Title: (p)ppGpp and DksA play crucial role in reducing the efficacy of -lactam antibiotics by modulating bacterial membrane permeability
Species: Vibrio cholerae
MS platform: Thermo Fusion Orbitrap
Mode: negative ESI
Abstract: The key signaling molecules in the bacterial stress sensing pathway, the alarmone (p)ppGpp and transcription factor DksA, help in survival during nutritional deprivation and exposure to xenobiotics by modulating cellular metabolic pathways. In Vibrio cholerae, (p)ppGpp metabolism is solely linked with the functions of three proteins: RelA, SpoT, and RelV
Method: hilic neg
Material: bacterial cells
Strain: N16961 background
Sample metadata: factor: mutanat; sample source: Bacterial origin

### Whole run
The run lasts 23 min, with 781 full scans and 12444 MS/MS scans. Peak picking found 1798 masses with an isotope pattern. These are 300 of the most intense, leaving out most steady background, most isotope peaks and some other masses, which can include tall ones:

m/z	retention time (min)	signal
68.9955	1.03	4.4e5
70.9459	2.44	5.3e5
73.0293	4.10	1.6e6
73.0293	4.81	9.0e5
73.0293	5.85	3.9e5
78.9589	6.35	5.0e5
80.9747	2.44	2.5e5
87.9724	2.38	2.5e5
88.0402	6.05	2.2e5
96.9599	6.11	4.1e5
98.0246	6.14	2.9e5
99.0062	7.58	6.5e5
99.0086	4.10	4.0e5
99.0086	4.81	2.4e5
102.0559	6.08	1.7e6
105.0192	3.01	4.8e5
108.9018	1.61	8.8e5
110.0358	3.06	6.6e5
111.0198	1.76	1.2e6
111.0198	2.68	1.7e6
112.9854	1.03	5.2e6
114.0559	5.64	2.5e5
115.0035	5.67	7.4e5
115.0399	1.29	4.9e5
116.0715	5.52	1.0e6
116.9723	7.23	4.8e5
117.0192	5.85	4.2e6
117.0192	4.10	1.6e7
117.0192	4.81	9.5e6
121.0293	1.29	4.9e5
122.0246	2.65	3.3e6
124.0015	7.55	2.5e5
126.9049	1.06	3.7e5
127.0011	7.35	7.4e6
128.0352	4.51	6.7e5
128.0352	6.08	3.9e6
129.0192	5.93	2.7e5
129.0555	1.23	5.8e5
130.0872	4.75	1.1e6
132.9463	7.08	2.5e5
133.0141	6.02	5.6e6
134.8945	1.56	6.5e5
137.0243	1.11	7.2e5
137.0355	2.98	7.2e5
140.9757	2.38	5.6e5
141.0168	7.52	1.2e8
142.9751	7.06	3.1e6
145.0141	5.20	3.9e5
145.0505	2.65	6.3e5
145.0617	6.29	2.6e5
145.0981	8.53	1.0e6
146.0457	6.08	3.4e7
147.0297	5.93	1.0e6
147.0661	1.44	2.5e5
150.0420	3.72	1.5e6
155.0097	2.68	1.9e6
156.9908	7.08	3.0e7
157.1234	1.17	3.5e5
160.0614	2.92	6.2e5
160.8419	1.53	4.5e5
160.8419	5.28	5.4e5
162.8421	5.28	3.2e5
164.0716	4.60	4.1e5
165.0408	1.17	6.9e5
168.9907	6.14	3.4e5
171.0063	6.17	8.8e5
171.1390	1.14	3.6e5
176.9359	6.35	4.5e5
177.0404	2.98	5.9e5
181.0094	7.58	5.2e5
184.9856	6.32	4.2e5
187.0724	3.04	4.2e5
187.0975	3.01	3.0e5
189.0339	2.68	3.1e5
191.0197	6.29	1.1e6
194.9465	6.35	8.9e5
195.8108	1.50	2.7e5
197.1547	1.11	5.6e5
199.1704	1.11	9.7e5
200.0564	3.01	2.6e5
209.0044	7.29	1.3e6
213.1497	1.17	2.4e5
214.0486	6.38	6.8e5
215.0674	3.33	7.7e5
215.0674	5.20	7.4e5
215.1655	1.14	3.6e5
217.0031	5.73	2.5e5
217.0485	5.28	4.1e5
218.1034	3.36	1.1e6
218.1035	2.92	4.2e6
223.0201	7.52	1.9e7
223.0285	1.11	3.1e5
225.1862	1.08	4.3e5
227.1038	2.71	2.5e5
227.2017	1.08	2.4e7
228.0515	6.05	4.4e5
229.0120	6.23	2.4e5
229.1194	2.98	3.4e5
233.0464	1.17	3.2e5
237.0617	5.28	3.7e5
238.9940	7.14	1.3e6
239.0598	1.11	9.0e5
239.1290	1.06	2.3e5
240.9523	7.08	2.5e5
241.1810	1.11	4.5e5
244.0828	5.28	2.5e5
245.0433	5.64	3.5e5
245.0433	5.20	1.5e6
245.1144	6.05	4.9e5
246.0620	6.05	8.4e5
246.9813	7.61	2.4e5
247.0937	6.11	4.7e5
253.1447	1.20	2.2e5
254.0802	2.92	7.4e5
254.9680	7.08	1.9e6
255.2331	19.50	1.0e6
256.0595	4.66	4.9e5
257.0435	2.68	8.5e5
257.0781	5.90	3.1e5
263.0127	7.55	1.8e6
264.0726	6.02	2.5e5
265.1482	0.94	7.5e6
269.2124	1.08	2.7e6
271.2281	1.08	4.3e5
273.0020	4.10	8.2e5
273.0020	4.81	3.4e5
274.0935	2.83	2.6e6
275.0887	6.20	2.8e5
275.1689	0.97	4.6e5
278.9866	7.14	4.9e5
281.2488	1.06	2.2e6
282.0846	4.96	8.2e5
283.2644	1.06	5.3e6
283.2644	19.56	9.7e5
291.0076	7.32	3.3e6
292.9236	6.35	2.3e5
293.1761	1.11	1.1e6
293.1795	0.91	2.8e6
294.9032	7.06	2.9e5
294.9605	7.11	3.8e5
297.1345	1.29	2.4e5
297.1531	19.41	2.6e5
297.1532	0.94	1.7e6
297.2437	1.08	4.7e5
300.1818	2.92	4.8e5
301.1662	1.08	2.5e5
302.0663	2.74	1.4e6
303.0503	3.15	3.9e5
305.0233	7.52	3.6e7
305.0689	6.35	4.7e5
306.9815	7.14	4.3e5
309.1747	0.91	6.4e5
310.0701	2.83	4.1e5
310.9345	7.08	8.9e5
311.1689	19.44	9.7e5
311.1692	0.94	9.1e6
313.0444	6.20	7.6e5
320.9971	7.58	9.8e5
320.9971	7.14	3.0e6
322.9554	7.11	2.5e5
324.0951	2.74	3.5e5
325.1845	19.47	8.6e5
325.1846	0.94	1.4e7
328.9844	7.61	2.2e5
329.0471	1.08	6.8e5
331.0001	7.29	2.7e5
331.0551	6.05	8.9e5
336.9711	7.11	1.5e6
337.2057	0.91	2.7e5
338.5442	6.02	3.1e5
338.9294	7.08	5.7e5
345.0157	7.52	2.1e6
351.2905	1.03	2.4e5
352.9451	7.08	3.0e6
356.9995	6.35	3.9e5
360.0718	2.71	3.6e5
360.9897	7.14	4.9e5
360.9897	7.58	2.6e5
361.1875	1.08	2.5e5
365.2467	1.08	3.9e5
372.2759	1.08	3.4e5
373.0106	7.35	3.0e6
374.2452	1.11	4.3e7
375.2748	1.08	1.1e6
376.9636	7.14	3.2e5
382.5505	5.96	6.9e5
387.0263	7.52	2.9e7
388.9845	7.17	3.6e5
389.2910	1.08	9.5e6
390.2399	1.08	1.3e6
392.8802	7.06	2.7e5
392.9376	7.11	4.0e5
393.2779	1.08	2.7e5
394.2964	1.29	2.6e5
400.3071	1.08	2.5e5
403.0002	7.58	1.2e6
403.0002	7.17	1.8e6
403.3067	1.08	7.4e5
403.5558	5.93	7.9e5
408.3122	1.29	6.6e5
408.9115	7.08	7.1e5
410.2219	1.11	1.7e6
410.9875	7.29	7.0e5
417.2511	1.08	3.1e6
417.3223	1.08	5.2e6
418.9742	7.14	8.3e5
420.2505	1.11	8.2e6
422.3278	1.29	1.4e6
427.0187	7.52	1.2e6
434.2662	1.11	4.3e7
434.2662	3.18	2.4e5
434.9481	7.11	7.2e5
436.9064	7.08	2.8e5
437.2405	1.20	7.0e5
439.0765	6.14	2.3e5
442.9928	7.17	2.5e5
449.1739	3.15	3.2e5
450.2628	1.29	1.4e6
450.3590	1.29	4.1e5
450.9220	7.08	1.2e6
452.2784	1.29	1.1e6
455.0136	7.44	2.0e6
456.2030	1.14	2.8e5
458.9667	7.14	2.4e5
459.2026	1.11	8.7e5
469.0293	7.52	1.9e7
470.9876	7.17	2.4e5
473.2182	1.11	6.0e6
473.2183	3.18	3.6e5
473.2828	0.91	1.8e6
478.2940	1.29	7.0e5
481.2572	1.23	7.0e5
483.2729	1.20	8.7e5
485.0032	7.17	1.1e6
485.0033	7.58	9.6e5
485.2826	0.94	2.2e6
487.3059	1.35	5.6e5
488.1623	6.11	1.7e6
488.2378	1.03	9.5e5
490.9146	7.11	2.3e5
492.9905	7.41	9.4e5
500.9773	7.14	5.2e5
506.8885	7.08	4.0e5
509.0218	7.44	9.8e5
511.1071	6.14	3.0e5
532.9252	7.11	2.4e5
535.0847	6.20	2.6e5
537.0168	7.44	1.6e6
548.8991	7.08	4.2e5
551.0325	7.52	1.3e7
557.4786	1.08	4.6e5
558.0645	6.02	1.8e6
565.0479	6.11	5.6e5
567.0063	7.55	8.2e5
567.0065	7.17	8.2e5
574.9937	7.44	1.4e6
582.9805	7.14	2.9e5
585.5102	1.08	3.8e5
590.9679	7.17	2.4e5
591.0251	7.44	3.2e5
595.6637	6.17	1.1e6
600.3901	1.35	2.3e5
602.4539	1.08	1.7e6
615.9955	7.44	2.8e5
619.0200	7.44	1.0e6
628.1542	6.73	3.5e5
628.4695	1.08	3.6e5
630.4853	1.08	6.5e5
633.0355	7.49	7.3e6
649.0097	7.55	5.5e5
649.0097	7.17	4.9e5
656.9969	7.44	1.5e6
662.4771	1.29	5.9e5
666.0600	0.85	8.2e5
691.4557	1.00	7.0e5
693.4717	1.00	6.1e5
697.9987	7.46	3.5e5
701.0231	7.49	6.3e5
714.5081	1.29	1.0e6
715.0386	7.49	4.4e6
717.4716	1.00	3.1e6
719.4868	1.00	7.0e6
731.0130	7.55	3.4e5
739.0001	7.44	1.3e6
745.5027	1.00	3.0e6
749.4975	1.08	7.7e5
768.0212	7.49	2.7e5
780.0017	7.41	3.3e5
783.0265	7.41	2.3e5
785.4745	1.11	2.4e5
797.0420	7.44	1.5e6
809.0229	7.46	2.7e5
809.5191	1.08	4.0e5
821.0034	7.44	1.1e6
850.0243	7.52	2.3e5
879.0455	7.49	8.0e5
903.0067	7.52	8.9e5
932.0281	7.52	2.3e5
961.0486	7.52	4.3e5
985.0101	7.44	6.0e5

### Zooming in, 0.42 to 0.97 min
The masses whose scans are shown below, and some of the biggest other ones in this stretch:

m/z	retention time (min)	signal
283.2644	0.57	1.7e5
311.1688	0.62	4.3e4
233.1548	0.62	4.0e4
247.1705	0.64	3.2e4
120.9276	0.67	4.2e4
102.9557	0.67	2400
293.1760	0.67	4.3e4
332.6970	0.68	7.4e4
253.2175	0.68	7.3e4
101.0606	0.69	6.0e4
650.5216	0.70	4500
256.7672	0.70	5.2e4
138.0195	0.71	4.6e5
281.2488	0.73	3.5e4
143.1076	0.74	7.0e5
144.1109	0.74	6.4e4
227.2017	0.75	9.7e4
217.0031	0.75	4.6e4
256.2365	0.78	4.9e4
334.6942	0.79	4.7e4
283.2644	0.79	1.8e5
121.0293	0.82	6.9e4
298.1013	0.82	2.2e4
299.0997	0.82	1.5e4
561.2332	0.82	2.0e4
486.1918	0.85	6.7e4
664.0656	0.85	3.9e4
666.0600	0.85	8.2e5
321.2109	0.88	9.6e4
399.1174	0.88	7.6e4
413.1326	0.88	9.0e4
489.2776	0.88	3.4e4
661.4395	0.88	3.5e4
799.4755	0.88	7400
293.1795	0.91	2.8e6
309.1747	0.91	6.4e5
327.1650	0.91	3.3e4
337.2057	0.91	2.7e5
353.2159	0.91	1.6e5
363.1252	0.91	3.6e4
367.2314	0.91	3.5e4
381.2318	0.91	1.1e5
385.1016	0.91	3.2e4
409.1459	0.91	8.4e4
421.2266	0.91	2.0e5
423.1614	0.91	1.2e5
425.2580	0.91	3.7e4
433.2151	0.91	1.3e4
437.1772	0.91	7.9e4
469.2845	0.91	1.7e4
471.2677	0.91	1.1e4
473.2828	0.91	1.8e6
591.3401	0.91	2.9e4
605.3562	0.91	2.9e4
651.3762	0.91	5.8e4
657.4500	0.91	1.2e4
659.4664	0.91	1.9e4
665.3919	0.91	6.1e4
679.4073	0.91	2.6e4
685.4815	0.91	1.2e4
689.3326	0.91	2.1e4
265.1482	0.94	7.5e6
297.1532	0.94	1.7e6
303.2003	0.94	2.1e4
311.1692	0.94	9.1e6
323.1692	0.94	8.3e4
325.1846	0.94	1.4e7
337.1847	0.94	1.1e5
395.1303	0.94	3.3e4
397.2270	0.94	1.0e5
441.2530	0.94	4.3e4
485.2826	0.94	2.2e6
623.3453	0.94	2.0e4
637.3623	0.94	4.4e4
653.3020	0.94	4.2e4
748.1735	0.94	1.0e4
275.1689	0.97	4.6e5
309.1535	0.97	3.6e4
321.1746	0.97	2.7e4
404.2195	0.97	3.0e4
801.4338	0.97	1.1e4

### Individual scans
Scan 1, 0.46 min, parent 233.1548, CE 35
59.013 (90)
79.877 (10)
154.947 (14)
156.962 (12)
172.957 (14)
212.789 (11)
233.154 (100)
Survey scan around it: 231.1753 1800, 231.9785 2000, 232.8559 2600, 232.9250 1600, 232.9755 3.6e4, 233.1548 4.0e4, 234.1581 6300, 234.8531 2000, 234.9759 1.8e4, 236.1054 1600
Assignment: Composition C15H21O2-; not identified further. A better scan would help confirm this. The spectrum may be mixed.
Annotated peaks: 233.154 = C15H21O2- (precursor); 59.013 = C2H3O2- (C13H18 lost)

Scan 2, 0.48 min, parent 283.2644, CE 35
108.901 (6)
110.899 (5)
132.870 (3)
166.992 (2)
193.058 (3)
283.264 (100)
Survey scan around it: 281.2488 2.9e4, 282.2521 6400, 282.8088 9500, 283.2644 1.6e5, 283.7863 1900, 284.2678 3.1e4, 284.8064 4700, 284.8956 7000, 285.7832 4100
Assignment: Best ion formula, uncertain: C18H35O2-.

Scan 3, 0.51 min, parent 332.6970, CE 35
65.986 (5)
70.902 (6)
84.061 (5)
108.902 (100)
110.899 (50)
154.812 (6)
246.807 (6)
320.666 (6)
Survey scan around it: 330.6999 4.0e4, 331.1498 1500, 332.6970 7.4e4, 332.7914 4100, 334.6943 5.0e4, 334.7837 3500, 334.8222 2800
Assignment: Likely inorganic or metal-containing ion.

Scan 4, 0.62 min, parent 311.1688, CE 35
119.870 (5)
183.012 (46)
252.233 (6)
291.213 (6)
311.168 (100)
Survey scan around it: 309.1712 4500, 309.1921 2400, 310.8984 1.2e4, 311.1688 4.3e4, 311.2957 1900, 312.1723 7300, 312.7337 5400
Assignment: Best ion formula, uncertain: C17H27O3S-.
Possible structures for C17H28O3S [M-H]- (probability): C11-LAS, CCCCCCC(CCCC)c1ccc(S(=O)(=O)O)cc1, p=0.28; 4-undecan-3-ylbenzenesulfonic acid, CCCCCCCCC(CC)c1ccc(S(=O)(=O)O)cc1, p=0.08; not listed, p=0.64
Annotated peaks: 311.168 = C17H27O3S- (precursor); 183.012 = C8H7O3S- (C9H20 lost)

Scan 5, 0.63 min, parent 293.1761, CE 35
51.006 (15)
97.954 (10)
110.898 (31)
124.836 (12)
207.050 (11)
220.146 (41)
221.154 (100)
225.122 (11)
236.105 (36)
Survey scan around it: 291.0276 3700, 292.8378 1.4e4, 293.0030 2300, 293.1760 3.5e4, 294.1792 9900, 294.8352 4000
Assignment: Composition C17H25O4-; not identified further. A better scan would help confirm this.
Annotated peaks: 236.105 = C13H16O4-•; 221.154 = C14H21O2- (C3H4O2 lost); 220.146 = C14H20O2-•

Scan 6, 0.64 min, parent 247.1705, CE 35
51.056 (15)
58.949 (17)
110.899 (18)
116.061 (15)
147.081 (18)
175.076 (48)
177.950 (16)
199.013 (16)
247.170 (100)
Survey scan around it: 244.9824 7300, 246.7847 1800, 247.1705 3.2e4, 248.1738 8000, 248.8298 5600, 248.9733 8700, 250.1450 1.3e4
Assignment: Best ion formula, uncertain: C16H23O2-.

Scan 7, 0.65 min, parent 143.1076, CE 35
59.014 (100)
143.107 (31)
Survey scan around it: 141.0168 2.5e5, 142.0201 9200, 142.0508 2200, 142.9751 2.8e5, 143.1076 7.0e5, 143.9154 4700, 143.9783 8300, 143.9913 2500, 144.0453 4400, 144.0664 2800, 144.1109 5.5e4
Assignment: Ion C8H15O2-, likely [M-H]- of C8H16O2; structure open.
Possible structures for C8H16O2 [M-H]- (probability): Hexyl acetate, CCCCCCOC(C)=O, p=0.25; not listed, p=0.75
Annotated peaks: 143.107 = C8H15O2- (precursor); 59.014 = C2H3O2- (C6H12 lost)

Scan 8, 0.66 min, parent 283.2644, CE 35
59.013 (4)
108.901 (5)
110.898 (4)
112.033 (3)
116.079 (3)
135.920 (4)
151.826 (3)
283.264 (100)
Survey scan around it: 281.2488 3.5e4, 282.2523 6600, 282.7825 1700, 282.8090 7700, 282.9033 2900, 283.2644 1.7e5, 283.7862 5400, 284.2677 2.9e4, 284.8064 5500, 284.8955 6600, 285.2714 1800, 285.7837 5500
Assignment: Composition C18H35O2-; not identified further.

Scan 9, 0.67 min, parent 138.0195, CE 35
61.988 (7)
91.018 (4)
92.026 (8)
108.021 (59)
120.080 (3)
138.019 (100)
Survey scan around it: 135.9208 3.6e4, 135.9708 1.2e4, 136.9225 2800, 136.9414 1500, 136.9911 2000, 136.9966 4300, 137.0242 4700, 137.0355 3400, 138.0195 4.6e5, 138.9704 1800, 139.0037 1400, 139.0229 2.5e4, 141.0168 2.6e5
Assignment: Composition C6H4NO3-; not identified further.

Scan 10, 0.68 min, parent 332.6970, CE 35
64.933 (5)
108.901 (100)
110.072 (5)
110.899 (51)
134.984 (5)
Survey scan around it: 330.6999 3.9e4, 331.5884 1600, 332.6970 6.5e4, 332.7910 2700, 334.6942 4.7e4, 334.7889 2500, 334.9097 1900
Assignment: Likely inorganic or metal-containing ion.

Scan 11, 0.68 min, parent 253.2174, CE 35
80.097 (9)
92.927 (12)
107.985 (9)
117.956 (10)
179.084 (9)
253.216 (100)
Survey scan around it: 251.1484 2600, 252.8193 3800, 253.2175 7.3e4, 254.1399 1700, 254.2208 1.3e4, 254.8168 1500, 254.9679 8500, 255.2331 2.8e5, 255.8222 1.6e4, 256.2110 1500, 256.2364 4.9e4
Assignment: Best ion formula, uncertain: C16H29O2-.

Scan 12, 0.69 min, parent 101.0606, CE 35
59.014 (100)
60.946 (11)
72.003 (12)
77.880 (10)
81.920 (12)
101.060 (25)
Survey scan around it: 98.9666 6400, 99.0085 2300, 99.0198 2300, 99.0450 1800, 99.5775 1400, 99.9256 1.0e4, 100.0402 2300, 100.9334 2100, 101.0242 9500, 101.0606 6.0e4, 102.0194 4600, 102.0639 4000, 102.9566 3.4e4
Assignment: Ion C5H9O2-, likely [M-H]- of C5H10O2; structure open. A better scan would help confirm this.
Annotated peaks: 101.060 = C5H9O2- (precursor); 59.014 = C2H3O2- (C3H6 lost)

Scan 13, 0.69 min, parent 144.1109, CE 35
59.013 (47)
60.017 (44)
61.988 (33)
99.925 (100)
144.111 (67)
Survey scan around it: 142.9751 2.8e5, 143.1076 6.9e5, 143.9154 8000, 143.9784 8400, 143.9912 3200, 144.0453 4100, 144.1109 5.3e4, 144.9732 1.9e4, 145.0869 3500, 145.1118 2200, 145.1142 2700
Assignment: Best ion formula, uncertain: C8H15O2-. The selected precursor is its M+1 isotope peak.

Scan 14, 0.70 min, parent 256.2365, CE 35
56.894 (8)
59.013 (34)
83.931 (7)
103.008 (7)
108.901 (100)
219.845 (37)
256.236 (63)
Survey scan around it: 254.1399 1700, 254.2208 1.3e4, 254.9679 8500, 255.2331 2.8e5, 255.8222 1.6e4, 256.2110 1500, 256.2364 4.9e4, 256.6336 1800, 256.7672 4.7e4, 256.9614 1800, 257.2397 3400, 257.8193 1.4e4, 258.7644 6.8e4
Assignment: Composition C16H31O2-; not identified further. The selected precursor is its M+1 isotope peak. The spectrum may be mixed.

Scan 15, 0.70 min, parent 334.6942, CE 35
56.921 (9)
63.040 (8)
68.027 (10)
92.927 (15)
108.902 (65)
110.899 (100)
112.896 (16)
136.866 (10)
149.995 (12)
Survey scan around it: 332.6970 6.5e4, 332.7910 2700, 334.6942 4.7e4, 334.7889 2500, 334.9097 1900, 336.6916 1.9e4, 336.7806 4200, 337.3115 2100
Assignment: Likely inorganic or metal-containing ion.

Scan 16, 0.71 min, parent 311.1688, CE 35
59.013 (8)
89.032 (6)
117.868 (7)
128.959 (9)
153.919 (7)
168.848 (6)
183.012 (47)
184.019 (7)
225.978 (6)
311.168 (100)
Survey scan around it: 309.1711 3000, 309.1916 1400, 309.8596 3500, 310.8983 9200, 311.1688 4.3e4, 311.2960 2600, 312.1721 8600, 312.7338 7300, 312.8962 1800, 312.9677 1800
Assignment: Best ion formula, uncertain: C17H27O3S-.
Possible structures for C17H28O3S [M-H]- (probability): 4-undecylbenzenesulfonic acid, CCCCCCCCCCCc1ccc(S(=O)(=O)O)cc1, p=0.16; 4-undecan-3-ylbenzenesulfonic acid, CCCCCCCCC(CC)c1ccc(S(=O)(=O)O)cc1, p=0.07; not listed, p=0.77
Annotated peaks: 311.168 = C17H27O3S- (precursor); 184.019 = C8H8O3S-•; 183.012 = C8H7O3S- (C9H20 lost); 59.013 = C2H3O2-

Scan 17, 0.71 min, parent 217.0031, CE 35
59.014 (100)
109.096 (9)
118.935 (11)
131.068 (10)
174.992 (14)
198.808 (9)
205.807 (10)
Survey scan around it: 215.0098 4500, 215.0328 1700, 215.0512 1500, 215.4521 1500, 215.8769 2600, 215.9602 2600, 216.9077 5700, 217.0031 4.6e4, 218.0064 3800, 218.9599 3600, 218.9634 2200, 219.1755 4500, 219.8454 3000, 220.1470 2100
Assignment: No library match. Formula: undetermined. Losses from the precursor: C2H2O to 174.992.

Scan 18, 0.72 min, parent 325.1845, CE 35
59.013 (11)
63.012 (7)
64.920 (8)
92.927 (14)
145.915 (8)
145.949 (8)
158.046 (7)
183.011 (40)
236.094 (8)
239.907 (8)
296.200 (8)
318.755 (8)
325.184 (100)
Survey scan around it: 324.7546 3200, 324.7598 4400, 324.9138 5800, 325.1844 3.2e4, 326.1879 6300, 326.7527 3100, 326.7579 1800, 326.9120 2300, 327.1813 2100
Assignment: Best ion formula, uncertain: C18H29O3S-. A better scan would help confirm this.

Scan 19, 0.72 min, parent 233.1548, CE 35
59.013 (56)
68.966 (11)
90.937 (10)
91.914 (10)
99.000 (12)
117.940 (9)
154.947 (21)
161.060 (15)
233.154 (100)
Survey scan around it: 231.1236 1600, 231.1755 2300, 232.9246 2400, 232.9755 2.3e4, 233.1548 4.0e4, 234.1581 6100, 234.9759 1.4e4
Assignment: Composition C15H21O2-; not identified further. A better scan would help confirm this.

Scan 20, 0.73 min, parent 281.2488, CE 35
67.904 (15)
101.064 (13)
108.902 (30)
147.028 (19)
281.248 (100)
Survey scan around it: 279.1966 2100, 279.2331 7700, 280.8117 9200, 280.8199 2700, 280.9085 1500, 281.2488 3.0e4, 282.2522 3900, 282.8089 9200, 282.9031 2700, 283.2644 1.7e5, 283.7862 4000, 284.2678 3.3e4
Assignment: Best ion formula, uncertain: C18H33O2-.

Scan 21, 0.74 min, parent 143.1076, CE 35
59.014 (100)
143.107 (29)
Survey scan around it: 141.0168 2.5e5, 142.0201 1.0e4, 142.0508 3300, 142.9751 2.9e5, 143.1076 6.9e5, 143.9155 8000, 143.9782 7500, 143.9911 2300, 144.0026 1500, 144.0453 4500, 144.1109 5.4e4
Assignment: Ion C8H15O2-, likely [M-H]- of C8H16O2; structure open.
Possible structures for C8H16O2 [M-H]- (probability): Hexyl acetate, CCCCCCOC(C)=O, p=0.25; not listed, p=0.75
Annotated peaks: 143.107 = C8H15O2- (precursor); 59.014 = C2H3O2- (C6H12 lost)

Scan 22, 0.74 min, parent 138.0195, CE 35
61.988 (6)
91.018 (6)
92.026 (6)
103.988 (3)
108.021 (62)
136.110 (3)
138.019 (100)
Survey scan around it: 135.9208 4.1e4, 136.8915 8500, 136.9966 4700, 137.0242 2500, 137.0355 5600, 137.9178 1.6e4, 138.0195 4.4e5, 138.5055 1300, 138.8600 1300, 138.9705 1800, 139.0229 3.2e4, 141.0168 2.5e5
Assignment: Composition C6H4NO3-; not identified further.

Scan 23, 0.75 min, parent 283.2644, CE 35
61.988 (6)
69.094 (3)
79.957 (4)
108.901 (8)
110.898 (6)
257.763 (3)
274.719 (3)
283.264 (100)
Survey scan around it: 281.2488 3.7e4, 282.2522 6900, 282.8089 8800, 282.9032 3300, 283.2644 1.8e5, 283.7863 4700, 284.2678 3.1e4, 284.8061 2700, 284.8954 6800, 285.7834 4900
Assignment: Best ion formula, uncertain: C18H35O2-.

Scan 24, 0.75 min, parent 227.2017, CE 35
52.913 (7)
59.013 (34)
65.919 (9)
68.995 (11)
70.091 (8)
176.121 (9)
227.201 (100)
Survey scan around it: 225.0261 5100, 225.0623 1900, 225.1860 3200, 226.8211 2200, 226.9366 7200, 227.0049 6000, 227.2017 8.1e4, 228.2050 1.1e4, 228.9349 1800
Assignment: Composition C14H27O2-; not identified further.

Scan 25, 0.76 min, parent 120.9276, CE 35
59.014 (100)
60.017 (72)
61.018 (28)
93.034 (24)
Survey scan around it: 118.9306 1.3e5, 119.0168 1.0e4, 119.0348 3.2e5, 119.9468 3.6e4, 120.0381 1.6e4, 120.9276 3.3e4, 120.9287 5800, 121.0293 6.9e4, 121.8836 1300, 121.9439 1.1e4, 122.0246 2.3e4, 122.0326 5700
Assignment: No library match. Formula: undetermined. The spectrum may be mixed.

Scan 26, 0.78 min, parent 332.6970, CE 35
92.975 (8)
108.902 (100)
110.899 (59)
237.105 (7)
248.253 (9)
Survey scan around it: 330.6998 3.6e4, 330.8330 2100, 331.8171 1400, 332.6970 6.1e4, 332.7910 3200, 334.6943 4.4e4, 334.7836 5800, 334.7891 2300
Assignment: Likely inorganic or metal-containing ion.

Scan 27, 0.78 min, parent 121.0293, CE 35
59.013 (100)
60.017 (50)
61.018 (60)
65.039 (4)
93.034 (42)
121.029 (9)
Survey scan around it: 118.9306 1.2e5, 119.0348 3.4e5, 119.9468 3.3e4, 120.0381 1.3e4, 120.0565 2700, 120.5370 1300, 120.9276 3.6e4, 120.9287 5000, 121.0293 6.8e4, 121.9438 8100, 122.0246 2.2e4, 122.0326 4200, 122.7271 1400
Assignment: Ion C7H5O2-, likely [M-H]- of C7H6O2; structure open.

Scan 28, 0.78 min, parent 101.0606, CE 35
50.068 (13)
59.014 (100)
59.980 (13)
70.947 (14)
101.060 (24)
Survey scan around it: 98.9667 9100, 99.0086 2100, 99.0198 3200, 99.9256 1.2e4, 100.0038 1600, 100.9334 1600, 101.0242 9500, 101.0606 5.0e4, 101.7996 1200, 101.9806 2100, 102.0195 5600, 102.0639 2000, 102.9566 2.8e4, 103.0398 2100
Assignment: Best ion formula, uncertain: C5H9O2-.
Annotated peaks: 101.060 = C5H9O2- (precursor); 59.014 = C2H3O2- (C3H6 lost)

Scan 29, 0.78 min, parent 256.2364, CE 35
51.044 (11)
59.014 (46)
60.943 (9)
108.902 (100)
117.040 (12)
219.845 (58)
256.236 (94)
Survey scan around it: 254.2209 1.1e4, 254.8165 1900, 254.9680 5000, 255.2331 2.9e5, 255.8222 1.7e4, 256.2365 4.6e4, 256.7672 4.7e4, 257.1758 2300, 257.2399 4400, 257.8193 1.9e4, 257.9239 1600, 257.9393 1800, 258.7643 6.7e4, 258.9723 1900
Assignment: Composition C16H31O2-; not identified further. The selected precursor is its M+1 isotope peak. The spectrum may be mixed.

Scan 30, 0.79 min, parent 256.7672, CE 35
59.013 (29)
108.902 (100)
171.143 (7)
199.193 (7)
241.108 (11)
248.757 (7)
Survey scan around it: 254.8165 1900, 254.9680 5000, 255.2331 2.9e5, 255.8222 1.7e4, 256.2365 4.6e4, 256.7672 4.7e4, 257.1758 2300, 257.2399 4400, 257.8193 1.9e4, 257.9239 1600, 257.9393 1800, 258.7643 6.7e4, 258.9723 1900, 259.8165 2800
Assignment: Likely inorganic or metal-containing ion. A better scan would help confirm this. The spectrum may be mixed.

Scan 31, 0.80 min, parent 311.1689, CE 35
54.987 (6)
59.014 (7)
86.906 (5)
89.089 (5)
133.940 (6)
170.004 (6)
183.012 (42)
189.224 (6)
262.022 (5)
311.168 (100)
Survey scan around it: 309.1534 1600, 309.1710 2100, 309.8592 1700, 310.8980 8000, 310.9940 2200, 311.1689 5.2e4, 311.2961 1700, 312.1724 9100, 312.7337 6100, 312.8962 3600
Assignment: Ion C17H27O3S-, likely [M-H]- of C17H28O3S; structure open.
Possible structures for C17H28O3S [M-H]- (probability): 4-undecylbenzenesulfonic acid, CCCCCCCCCCCc1ccc(S(=O)(=O)O)cc1, p=0.43; 4-undecan-3-ylbenzenesulfonic acid, CCCCCCCCC(CC)c1ccc(S(=O)(=O)O)cc1, p=0.05; C11-LAS, CCCCCCC(CCCC)c1ccc(S(=O)(=O)O)cc1, p=0.03; not listed, p=0.49
Annotated peaks: 311.168 = C17H27O3S- (precursor); 183.012 = C8H7O3S- (C9H20 lost); 170.004 = C7H6O3S-•; 59.014 = C2H3O2-

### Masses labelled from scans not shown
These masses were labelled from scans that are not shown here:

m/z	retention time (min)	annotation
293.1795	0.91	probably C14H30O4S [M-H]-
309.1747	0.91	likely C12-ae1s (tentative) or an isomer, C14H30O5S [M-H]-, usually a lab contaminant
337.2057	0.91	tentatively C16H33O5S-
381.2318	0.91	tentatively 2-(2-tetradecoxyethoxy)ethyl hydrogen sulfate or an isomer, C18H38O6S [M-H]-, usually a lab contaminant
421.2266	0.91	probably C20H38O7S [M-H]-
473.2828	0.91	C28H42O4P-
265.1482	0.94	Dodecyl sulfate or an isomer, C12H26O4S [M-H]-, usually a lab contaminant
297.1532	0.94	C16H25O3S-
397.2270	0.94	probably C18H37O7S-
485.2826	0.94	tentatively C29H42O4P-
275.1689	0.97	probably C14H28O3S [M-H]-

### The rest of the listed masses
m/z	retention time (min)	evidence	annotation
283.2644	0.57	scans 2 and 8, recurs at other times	tentatively C18H35O2- (perhaps background, or a peak's tail)
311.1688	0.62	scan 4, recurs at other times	tentatively C17H27O3S- (perhaps background, or a peak's tail)
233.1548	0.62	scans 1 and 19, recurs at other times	probably C15H21O2- (the spectrum may be mixed) (perhaps background, or a peak's tail)
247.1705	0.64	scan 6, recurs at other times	tentatively C16H23O2- (perhaps background, or a peak's tail)
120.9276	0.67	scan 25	unknown
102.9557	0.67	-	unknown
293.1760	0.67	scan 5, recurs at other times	probably C17H25O4- (perhaps background, or a peak's tail)
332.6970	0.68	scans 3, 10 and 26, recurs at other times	probably an inorganic or metal-containing ion (perhaps background, or a peak's tail)
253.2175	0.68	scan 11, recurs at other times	tentatively C16H29O2- (perhaps background, or a peak's tail)
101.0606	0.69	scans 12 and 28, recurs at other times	probably C5H10O2 [M-H]- (perhaps background, or a peak's tail)
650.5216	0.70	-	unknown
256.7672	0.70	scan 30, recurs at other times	probably an inorganic or metal-containing ion (perhaps background, or a peak's tail)
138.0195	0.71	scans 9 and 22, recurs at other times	probably C6H4NO3- (perhaps background, or a peak's tail)
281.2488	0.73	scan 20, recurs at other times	tentatively C18H33O2- (perhaps background, or a peak's tail)
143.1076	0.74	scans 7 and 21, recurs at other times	probably C8H16O2 [M-H]- (perhaps background, or a peak's tail)
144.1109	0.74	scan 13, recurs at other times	perhaps an isotope peak of C8H15O2- (perhaps background, or a peak's tail)
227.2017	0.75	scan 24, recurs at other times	probably C14H27O2- (perhaps background, or a peak's tail)
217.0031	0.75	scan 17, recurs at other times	unknown (perhaps background, or a peak's tail)
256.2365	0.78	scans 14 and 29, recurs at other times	perhaps an isotope peak of C16H31O2- (perhaps background, or a peak's tail)
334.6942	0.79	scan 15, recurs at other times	probably an inorganic or metal-containing ion (perhaps background, or a peak's tail)
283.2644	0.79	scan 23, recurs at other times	tentatively C18H35O2- (perhaps background, or a peak's tail)
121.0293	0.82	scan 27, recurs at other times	probably C7H6O2 [M-H]- (perhaps background, or a peak's tail)
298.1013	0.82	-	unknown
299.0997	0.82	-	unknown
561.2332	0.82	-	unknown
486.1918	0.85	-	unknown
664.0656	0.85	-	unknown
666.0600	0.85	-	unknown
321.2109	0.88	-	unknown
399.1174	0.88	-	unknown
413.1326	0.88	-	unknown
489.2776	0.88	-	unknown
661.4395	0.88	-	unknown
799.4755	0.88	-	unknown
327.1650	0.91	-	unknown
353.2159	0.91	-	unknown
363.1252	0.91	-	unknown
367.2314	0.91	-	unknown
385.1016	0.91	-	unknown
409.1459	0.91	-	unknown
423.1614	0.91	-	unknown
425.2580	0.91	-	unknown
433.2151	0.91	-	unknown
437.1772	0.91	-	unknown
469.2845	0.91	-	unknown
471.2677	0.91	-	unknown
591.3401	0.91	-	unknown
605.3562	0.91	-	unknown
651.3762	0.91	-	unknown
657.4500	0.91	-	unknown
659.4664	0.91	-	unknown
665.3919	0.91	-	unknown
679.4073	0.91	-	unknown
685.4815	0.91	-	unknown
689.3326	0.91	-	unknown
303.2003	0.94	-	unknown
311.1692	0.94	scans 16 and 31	probably C17H28O3S [M-H]-
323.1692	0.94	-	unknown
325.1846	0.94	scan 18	tentatively C18H29O3S-
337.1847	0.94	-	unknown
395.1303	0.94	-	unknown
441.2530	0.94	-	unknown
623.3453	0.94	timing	probably [2M-H]- of the molecule that gives 311.1692 (C17H28O3S)
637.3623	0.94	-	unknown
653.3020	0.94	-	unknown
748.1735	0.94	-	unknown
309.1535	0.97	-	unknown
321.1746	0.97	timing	probably [M+HCOO]- of the molecule that gives 275.1689 (C14H28O3S)
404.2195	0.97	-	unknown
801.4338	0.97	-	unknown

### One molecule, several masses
- At 0.94 min, 2 masses probably come from one molecule, C17H28O3S: 311.1692 [M-H]- and 623.3453 [2M-H]-.
- At 0.97 min, 2 masses probably come from one molecule, C14H28O3S: 275.1689 [M-H]- and 321.1746 [M+HCOO]-.